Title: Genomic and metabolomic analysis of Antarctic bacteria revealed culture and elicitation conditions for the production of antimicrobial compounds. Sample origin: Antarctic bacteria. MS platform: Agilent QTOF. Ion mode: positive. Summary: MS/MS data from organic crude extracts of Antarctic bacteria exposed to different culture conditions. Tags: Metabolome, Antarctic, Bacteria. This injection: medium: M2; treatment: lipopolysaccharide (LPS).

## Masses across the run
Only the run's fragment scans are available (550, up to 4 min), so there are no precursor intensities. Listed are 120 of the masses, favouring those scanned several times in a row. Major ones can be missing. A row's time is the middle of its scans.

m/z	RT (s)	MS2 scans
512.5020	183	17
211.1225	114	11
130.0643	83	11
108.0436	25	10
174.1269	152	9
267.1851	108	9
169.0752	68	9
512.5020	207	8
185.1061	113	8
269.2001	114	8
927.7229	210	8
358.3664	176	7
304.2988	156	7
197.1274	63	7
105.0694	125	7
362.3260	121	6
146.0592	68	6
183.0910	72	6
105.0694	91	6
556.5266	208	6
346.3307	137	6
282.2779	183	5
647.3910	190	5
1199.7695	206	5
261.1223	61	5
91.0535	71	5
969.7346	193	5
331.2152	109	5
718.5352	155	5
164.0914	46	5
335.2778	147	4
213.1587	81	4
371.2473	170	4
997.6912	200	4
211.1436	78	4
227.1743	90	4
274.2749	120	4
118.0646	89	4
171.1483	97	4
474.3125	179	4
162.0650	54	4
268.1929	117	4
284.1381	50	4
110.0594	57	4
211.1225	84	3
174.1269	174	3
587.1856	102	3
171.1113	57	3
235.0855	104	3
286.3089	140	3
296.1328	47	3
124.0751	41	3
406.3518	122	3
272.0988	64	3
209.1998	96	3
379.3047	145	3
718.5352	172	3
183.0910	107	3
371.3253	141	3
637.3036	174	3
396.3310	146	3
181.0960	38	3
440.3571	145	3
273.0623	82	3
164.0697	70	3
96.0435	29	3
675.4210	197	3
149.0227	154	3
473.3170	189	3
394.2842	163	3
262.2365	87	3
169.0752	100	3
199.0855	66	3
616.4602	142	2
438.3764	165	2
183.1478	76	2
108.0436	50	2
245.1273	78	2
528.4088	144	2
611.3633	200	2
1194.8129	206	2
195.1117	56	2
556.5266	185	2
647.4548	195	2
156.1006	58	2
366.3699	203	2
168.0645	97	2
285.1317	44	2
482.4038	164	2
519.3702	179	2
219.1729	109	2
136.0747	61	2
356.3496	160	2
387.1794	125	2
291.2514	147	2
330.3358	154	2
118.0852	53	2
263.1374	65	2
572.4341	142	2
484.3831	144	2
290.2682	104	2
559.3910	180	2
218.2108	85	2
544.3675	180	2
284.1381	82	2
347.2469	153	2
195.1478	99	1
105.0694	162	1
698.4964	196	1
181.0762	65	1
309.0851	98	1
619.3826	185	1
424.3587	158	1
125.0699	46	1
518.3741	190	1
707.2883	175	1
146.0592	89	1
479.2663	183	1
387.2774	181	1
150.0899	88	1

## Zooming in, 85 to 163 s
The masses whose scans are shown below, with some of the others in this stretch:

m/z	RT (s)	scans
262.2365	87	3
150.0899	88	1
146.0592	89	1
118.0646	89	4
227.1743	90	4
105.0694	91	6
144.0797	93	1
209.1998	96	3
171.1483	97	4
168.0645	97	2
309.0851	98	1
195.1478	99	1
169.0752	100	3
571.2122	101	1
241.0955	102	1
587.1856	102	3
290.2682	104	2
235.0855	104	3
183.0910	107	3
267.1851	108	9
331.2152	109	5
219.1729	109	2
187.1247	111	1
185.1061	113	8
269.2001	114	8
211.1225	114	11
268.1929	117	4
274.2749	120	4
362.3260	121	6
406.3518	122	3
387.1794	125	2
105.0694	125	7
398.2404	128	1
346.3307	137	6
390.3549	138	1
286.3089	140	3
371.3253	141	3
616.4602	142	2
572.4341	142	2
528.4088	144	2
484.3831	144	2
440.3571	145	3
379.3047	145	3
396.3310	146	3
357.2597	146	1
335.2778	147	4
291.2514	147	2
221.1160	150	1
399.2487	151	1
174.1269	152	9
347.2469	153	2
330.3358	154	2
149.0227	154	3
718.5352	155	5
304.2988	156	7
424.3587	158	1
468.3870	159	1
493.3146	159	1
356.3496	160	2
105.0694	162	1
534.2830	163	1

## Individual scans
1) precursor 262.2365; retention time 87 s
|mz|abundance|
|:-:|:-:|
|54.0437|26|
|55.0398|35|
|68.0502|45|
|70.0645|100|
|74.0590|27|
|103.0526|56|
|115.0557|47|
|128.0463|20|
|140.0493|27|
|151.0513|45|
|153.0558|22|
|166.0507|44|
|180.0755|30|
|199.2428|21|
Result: The ion is C14H32NO3+. This scan alone may not settle the call.

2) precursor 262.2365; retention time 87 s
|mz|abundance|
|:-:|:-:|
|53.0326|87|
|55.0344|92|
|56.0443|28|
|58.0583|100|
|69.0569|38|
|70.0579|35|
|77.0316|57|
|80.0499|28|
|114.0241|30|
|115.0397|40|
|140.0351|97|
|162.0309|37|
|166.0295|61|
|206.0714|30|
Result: Ion formula probably C14H32NO3+. This scan alone may not settle the call. Some main peaks are unassigned, so the spectrum may be mixed.

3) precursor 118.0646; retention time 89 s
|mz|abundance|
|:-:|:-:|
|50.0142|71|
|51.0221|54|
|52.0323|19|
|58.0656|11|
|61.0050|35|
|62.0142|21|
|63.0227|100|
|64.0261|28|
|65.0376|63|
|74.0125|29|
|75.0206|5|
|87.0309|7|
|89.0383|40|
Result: Peaks explained: 89.0383 C7H5+, 65.0376 C5H5+, 63.0227 C5H3+, 51.0221 C4H3+. The ion is C8H8N+. Class: Indoles and derivatives.

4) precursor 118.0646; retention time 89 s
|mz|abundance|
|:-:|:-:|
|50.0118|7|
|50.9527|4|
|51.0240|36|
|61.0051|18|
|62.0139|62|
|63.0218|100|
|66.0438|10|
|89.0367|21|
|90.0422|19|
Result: Assigned product ions: 89.0367 C7H5+, 63.0218 C5H3+, 51.0240 C4H3+. The ion is C8H8N+. Class: Indoles and derivatives.

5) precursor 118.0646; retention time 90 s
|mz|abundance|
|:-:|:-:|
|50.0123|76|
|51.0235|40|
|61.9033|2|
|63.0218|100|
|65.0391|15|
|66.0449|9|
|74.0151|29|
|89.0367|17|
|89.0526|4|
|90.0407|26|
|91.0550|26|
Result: The ion is C8H8N+.

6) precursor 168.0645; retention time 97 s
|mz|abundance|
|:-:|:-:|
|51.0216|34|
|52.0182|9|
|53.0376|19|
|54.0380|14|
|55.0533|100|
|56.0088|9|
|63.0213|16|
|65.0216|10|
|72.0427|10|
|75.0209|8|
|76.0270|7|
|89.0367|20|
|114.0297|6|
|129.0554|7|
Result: The ion is C8H10NO3+. This scan alone may not settle the call.

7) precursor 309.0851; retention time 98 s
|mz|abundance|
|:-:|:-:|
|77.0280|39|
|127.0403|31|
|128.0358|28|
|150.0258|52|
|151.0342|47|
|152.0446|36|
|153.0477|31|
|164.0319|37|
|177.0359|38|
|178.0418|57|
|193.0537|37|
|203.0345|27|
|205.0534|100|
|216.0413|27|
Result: The ion is C17H13N2O4+. This scan alone may not settle the call. Some main peaks are unassigned, so the spectrum may be mixed.

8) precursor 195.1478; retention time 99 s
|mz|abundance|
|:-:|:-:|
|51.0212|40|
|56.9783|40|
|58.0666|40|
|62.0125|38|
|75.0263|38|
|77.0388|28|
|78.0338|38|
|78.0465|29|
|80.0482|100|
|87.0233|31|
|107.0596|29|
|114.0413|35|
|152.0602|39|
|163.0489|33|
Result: Ion formula probably C11H19N2O+. This scan alone may not settle the call. Some main peaks are unassigned, so the spectrum may be mixed.

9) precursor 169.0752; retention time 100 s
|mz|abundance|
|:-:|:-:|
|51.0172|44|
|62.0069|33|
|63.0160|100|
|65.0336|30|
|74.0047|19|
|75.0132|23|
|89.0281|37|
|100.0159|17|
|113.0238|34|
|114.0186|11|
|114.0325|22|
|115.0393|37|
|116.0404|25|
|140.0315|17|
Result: The ion is C11H9N2+. This scan alone may not settle the call. Some main peaks are unassigned, so the spectrum may be mixed.

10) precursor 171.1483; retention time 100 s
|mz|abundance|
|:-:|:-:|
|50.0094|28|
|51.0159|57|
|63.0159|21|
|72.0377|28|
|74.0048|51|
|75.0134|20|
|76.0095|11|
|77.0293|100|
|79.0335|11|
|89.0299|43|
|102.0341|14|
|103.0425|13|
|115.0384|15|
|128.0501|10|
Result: Ion formula probably C9H19N2O+. This scan alone may not settle the call. Some main peaks are unassigned, so the spectrum may be mixed.

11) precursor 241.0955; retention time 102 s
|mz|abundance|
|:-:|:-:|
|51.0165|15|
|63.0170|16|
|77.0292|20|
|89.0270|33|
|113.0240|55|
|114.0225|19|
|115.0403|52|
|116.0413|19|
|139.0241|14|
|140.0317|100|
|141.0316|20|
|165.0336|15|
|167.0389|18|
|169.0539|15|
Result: Ion formula probably C14H13N2O2+. This scan alone may not settle the call. Some main peaks are unassigned, so the spectrum may be mixed.

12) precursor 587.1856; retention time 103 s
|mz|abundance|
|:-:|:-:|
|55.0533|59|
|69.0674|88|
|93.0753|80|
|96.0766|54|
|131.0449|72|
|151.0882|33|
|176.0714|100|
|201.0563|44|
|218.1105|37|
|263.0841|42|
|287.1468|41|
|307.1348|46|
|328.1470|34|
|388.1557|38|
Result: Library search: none. No formula scored well. Mass differences fit C12H20O10 to 263.0841. By mass alone: 55.0533 C4H7+.

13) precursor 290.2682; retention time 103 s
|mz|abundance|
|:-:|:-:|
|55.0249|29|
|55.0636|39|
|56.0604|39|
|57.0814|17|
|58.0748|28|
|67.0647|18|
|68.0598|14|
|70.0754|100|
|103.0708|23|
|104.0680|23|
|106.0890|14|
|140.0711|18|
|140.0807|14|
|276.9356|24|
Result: The ion is C16H36NO3+. This scan alone may not settle the call. Some main peaks are unassigned, so the spectrum may be mixed.

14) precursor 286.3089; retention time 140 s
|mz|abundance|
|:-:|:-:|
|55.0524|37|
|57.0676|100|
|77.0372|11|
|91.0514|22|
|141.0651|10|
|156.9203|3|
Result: Ion formula probably C18H40NO+. This scan alone may not settle the call. Some main peaks are unassigned, so the spectrum may be mixed.

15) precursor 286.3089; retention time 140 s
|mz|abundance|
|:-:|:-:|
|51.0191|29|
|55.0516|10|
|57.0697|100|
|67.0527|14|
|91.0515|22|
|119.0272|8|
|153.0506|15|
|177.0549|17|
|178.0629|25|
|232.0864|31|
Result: Ion formula probably C18H40NO+. This scan alone may not settle the call. Some main peaks are unassigned, so the spectrum may be mixed.

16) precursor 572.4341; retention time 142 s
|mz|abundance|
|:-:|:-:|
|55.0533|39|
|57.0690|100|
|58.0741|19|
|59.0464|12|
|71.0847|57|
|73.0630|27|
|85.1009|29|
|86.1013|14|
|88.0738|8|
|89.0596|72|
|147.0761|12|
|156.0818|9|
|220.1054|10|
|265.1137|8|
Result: Fragment formulas: 89.0596 C4H9O2+, 71.0847 C5H11+, 57.0690 C4H9+, 55.0533 C4H7+. Tentatively CCCCCCCCCCOCCOCCOCCOCCOCCOCCOCCOCCOCCO or a related isomer (C28H58O10, [M+NH4]+). Class: Organooxygen compounds.

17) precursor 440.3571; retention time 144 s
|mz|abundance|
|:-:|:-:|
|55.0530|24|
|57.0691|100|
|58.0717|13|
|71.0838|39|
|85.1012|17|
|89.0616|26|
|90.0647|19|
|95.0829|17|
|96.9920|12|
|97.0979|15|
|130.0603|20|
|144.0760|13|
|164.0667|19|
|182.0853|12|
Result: C22H50NO7+; most likely C22H46O7 as [M+NH4]+. No structure assigned. Class: Organooxygen compounds. This scan alone may not settle the call.
Chance of each structure for C22H46O7 [M+NH4]+:
0.47 CCCCCCCCCCOCCOCCOCCOCCOCCOCCO
0.04 CC(C)CCCCCCCOCCOCCOCCOCCOCCOCCO
0.49 none of these

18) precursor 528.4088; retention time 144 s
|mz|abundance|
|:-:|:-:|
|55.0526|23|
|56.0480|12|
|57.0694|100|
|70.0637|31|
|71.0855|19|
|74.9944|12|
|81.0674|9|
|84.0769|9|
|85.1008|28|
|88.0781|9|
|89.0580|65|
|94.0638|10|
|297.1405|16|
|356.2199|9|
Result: Fragment formulas: 89.0580 C4H9O2+, 85.1008 C6H13+, 71.0855 C5H11+, 57.0694 C4H9+, 55.0526 C4H7+. Ion formula probably C26H58NO9+.

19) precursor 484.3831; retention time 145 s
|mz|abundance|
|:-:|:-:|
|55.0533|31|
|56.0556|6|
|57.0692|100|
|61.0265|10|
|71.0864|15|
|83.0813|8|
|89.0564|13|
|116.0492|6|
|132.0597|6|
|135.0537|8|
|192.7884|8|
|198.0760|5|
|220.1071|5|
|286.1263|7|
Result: Peaks explained: 71.0864 C5H11+, 57.0692 C4H9+, 55.0533 C4H7+. C24H54NO8+; most likely C24H50O8 as [M+NH4]+. No structure assigned. Class: Organooxygen compounds.
Chance of each structure for C24H50O8 [M+NH4]+:
0.50 CCCCCCCCCCOCCOCCOCCOCCOCCOCCOCCO
0.05 CC(C)CCCCCCCOCCOCCOCCOCCOCCOCCOCCO
0.04 CCCCCCCCOCCOCCOCCOCCOCCOCCOCCOCC
0.41 none of these

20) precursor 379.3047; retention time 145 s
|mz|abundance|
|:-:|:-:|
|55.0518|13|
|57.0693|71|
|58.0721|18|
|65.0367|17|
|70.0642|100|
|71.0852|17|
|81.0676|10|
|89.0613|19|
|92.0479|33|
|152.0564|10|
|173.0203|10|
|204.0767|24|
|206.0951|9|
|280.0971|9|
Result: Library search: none. No formula scored well. By mass alone: 71.0852 C5H11+, 70.0642 C4H8N+, 57.0693 C4H9+. Often a marker: 70.0642 (proline immonium); isomers are possible.

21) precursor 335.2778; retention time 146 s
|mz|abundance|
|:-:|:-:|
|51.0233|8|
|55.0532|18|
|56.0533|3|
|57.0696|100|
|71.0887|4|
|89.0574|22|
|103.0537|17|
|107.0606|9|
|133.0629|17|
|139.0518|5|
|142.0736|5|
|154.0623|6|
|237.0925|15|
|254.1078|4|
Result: Fragments: 57.0696 C4H9+, 55.0532 C4H7+. C18H39O5+; most likely C18H38O5 as [M+H]+. No structure assigned. Class: Organooxygen compounds.
Chance of each structure for C18H38O5 [M+H]+:
0.18 2-[2-[2-(2-decoxyethoxy)ethoxy]ethoxy]ethanol, CCCCCCCCCCOCCOCCOCCOCCO
0.05 1-[2-[2-[2-(2-butoxyethoxy)ethoxy]ethoxy]ethoxy]hexane, CCCCCCOCCOCCOCCOCCOCCCC
0.03 2-[2-[2-[2-(4-methylnonoxy)ethoxy]ethoxy]ethoxy]ethanol, CCCCCC(C)CCCOCCOCCOCCOCCO
0.74 none of these

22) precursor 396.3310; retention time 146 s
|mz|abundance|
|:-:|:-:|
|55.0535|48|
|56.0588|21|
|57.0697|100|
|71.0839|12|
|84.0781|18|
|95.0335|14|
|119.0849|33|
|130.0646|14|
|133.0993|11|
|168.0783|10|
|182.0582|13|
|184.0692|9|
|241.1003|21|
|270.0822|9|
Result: C20H46NO6+; most likely C20H42O6 as [M+NH4]+. No structure assigned. Class: Organooxygen compounds. This scan alone may not settle the call.

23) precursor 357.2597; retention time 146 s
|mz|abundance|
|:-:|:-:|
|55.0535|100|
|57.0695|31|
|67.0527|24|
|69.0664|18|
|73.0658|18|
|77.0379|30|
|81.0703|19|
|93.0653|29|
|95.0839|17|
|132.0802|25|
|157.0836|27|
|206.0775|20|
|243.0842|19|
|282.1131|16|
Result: Appears at about the same time as scan 21, and together they fit one molecule, C18H38O5, as [M+H]+ there and [M+Na]+ here. Going by this scan only: C20H37O5+; most likely C20H36O5 as [M+H]+. No structure assigned. This scan alone may not settle the call.

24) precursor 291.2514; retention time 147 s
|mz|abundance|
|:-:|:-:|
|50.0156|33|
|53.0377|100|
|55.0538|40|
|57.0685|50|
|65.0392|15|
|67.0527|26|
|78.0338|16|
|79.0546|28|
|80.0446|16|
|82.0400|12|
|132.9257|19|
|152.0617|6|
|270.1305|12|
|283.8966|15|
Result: Ion formula probably C16H35O4+. This scan alone may not settle the call.

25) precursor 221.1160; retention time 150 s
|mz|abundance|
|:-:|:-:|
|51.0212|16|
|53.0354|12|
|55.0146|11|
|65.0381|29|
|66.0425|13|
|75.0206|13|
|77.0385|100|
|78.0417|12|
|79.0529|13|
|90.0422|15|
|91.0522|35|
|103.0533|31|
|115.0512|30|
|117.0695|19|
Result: C13H17O3+; most likely C13H16O3 as [M+H]+. No structure assigned. This scan alone may not settle the call.

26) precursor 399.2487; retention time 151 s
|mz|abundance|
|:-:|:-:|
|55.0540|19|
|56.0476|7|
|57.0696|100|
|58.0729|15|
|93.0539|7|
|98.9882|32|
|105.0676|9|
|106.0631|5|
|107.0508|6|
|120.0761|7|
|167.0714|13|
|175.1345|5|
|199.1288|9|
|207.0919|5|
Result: Fragments: 167.0714 C9H11O3+, 93.0539 C3H9O3+, 57.0696 C4H9+, 55.0540 C4H7+. [M+H]+ of C18H39O7P; best candidate, uncertain: Tri(butoxyethyl)phosphate, CCCCOCCOP(=O)(OCCOCCCC)OCCOCCCC. Class: Organic phosphoric acids and derivatives.
Chance of each structure for C18H39O7P [M+H]+:
0.58 Tri(butoxyethyl)phosphate, CCCCOCCOP(=O)(OCCOCCCC)OCCOCCCC
0.11 tris[2-[(2-methylpropan-2-yl)oxy]ethyl] phosphate, CC(C)(C)OCCOP(=O)(OCCOC(C)(C)C)OCCOC(C)(C)C
0.31 none of these

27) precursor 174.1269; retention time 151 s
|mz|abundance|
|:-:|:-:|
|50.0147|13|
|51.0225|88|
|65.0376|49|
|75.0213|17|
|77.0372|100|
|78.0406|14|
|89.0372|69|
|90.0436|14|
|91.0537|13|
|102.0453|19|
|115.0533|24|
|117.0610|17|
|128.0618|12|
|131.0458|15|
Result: Peaks explained: 115.0533 C9H7+, 91.0537 C7H7+, 89.0372 C7H5+, 77.0372 C6H5+, 65.0376 C5H5+, 51.0225 C4H3+. [M+H]+ of C12H15N; best candidate, uncertain: 2,2,4-Trimethyl-1,2-dihydroquinoline, CC1=CC(C)(C)Nc2ccccc21.
Chance of each structure for C12H15N [M+H]+:
0.55 2,2,4-Trimethyl-1,2-dihydroquinoline, CC1=CC(C)(C)Nc2ccccc21
0.45 none of these

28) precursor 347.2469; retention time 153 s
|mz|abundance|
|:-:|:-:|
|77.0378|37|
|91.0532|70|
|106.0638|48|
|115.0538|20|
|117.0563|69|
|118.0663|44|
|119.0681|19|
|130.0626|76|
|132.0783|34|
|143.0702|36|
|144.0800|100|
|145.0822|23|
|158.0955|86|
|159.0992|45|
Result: Assigned ions: 158.0955 C11H12N+, 144.0800 C10H10N+, 118.0663 C8H8N+, 106.0638 C7H8N+, 91.0532 C7H7+, 77.0378 C6H5+. Ion formula probably C24H31N2+.
Chance of each structure for C24H30N2 [M+H]+:
0.16 CC1=CC(C)(C)Nc2ccc(C3(C)CC(C)(C)Nc4ccccc43)cc21
0.84 none of these

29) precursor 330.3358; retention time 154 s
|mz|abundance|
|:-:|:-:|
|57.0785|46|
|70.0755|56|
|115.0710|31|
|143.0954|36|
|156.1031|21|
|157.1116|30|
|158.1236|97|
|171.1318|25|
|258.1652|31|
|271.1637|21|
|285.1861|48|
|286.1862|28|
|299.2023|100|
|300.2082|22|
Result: Ion formula probably C20H44NO2+. This scan alone may not settle the call. Some main peaks are unassigned, so the spectrum may be mixed.

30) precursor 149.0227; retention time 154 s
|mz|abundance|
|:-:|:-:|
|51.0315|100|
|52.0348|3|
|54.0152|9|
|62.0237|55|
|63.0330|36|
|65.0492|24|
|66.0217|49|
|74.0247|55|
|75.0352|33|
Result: Ion formula probably C8H5O3+. This scan alone may not settle the call. Some main peaks are unassigned, so the spectrum may be mixed.

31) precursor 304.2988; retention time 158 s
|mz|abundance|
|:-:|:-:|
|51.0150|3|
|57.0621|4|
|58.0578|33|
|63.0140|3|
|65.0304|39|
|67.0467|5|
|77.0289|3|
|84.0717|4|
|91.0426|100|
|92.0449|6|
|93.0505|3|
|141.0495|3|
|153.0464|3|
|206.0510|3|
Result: Ion formula probably C21H38N+.

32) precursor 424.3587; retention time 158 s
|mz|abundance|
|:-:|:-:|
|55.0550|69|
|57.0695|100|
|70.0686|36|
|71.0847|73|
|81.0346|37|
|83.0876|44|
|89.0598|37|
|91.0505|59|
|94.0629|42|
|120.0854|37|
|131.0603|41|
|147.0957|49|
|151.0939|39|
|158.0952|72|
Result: Ion formula probably C22H50NO6+. This scan alone may not settle the call.

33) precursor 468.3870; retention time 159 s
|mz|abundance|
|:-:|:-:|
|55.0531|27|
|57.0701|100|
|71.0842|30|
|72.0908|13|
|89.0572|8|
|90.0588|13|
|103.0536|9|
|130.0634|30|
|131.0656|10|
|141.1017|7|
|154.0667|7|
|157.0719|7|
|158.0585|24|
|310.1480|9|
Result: Peaks explained: 71.0842 C5H11+, 57.0701 C4H9+, 55.0531 C4H7+. Ion formula probably C24H54NO7+.

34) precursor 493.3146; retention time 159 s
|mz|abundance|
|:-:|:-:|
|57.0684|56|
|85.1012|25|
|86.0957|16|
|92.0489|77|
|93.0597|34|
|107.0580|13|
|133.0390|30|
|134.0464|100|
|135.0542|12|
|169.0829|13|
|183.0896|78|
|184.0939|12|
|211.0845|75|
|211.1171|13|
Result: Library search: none. No formula scored well. By mass alone: 86.0957 C5H12N+, 85.1012 C6H13+, 57.0684 C4H9+. Often a marker: 86.0957 (leucine or isoleucine immonium); isomers are possible.

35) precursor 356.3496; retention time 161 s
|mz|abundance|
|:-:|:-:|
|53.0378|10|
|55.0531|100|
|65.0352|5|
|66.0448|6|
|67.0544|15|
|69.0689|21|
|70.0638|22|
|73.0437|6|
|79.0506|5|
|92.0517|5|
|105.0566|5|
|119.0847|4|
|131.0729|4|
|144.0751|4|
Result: Assigned ions: 70.0638 C4H8N+, 69.0689 C5H9+, 67.0544 C5H7+, 55.0531 C4H7+. Tentatively n-oleyldiethanolamine, CCCCCCCCC=CCCCCCCCCN(CCO)CCO or a related isomer (C22H45NO2, [M+H]+).

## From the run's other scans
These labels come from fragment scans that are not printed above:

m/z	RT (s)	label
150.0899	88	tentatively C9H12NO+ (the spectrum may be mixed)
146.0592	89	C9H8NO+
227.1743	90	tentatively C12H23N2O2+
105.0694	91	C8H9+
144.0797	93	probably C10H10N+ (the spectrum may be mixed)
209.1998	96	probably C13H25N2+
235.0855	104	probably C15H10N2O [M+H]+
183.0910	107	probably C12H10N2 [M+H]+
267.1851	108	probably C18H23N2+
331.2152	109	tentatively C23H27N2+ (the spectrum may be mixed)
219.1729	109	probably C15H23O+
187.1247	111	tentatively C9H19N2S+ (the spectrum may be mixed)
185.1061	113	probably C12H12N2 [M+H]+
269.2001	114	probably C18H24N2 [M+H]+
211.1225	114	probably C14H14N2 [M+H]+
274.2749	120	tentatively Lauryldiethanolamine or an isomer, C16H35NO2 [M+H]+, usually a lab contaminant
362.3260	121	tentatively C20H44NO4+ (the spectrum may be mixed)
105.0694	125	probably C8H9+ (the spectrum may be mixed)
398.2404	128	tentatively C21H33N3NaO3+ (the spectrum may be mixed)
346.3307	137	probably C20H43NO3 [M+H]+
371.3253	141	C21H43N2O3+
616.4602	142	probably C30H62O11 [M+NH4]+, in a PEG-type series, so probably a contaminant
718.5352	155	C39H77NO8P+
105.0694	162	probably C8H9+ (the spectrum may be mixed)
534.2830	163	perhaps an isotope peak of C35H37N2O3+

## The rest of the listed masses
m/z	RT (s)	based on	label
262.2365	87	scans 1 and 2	probably C14H32NO3+
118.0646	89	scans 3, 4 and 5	C8H8N+
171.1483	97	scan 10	tentatively C9H19N2O+ (the spectrum may be mixed)
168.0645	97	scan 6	probably C8H10NO3+
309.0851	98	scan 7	probably C17H13N2O4+ (the spectrum may be mixed)
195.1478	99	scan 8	tentatively C11H19N2O+ (the spectrum may be mixed)
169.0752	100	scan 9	probably C11H9N2+ (the spectrum may be mixed)
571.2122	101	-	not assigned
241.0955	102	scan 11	tentatively C14H13N2O2+ (the spectrum may be mixed)
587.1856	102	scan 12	not assigned
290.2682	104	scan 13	probably C16H36NO3+ (the spectrum may be mixed)
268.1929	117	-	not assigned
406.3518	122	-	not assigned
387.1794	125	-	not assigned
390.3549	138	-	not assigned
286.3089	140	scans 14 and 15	tentatively C18H40NO+ (the spectrum may be mixed)
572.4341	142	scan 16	tentatively CCCCCCCCCCOCCOCCOCCOCCOCCOCCOCCOCCOCCO or an isomer, C28H58O10 [M+NH4]+, usually a lab contaminant
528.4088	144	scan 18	tentatively C26H58NO9+, in a PEG-type series, so probably a contaminant
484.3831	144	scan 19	probably C24H50O8 [M+NH4]+, in a PEG-type series, so probably a contaminant
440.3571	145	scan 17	probably C22H46O7 [M+NH4]+, in a PEG-type series, so probably a contaminant
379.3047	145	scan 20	not assigned
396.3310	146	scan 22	probably C20H42O6 [M+NH4]+, in a PEG-type series, so probably a contaminant
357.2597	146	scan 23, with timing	probably C20H36O5 [M+H]+, though it may just be [M+Na]+ of the molecule that gives 335.2778 (C18H38O5)
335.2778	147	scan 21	probably C18H38O5 [M+H]+
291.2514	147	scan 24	tentatively C16H35O4+
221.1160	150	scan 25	probably C13H16O3 [M+H]+
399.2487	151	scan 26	tentatively Tri(butoxyethyl)phosphate, C18H39O7P [M+H]+, usually a lab contaminant
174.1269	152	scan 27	tentatively 2,2,4-Trimethyl-1,2-dihydroquinoline, C12H15N [M+H]+, usually a lab contaminant
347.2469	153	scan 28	tentatively C24H31N2+
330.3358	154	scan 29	tentatively C20H44NO2+ (the spectrum may be mixed)
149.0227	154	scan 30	tentatively C8H5O3+ (the spectrum may be mixed)
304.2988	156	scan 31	tentatively C21H38N+
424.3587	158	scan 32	tentatively C22H50NO6+
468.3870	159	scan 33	tentatively C24H54NO7+
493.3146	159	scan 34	not assigned
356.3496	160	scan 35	tentatively n-oleyldiethanolamine or an isomer, C22H45NO2 [M+H]+, usually a lab contaminant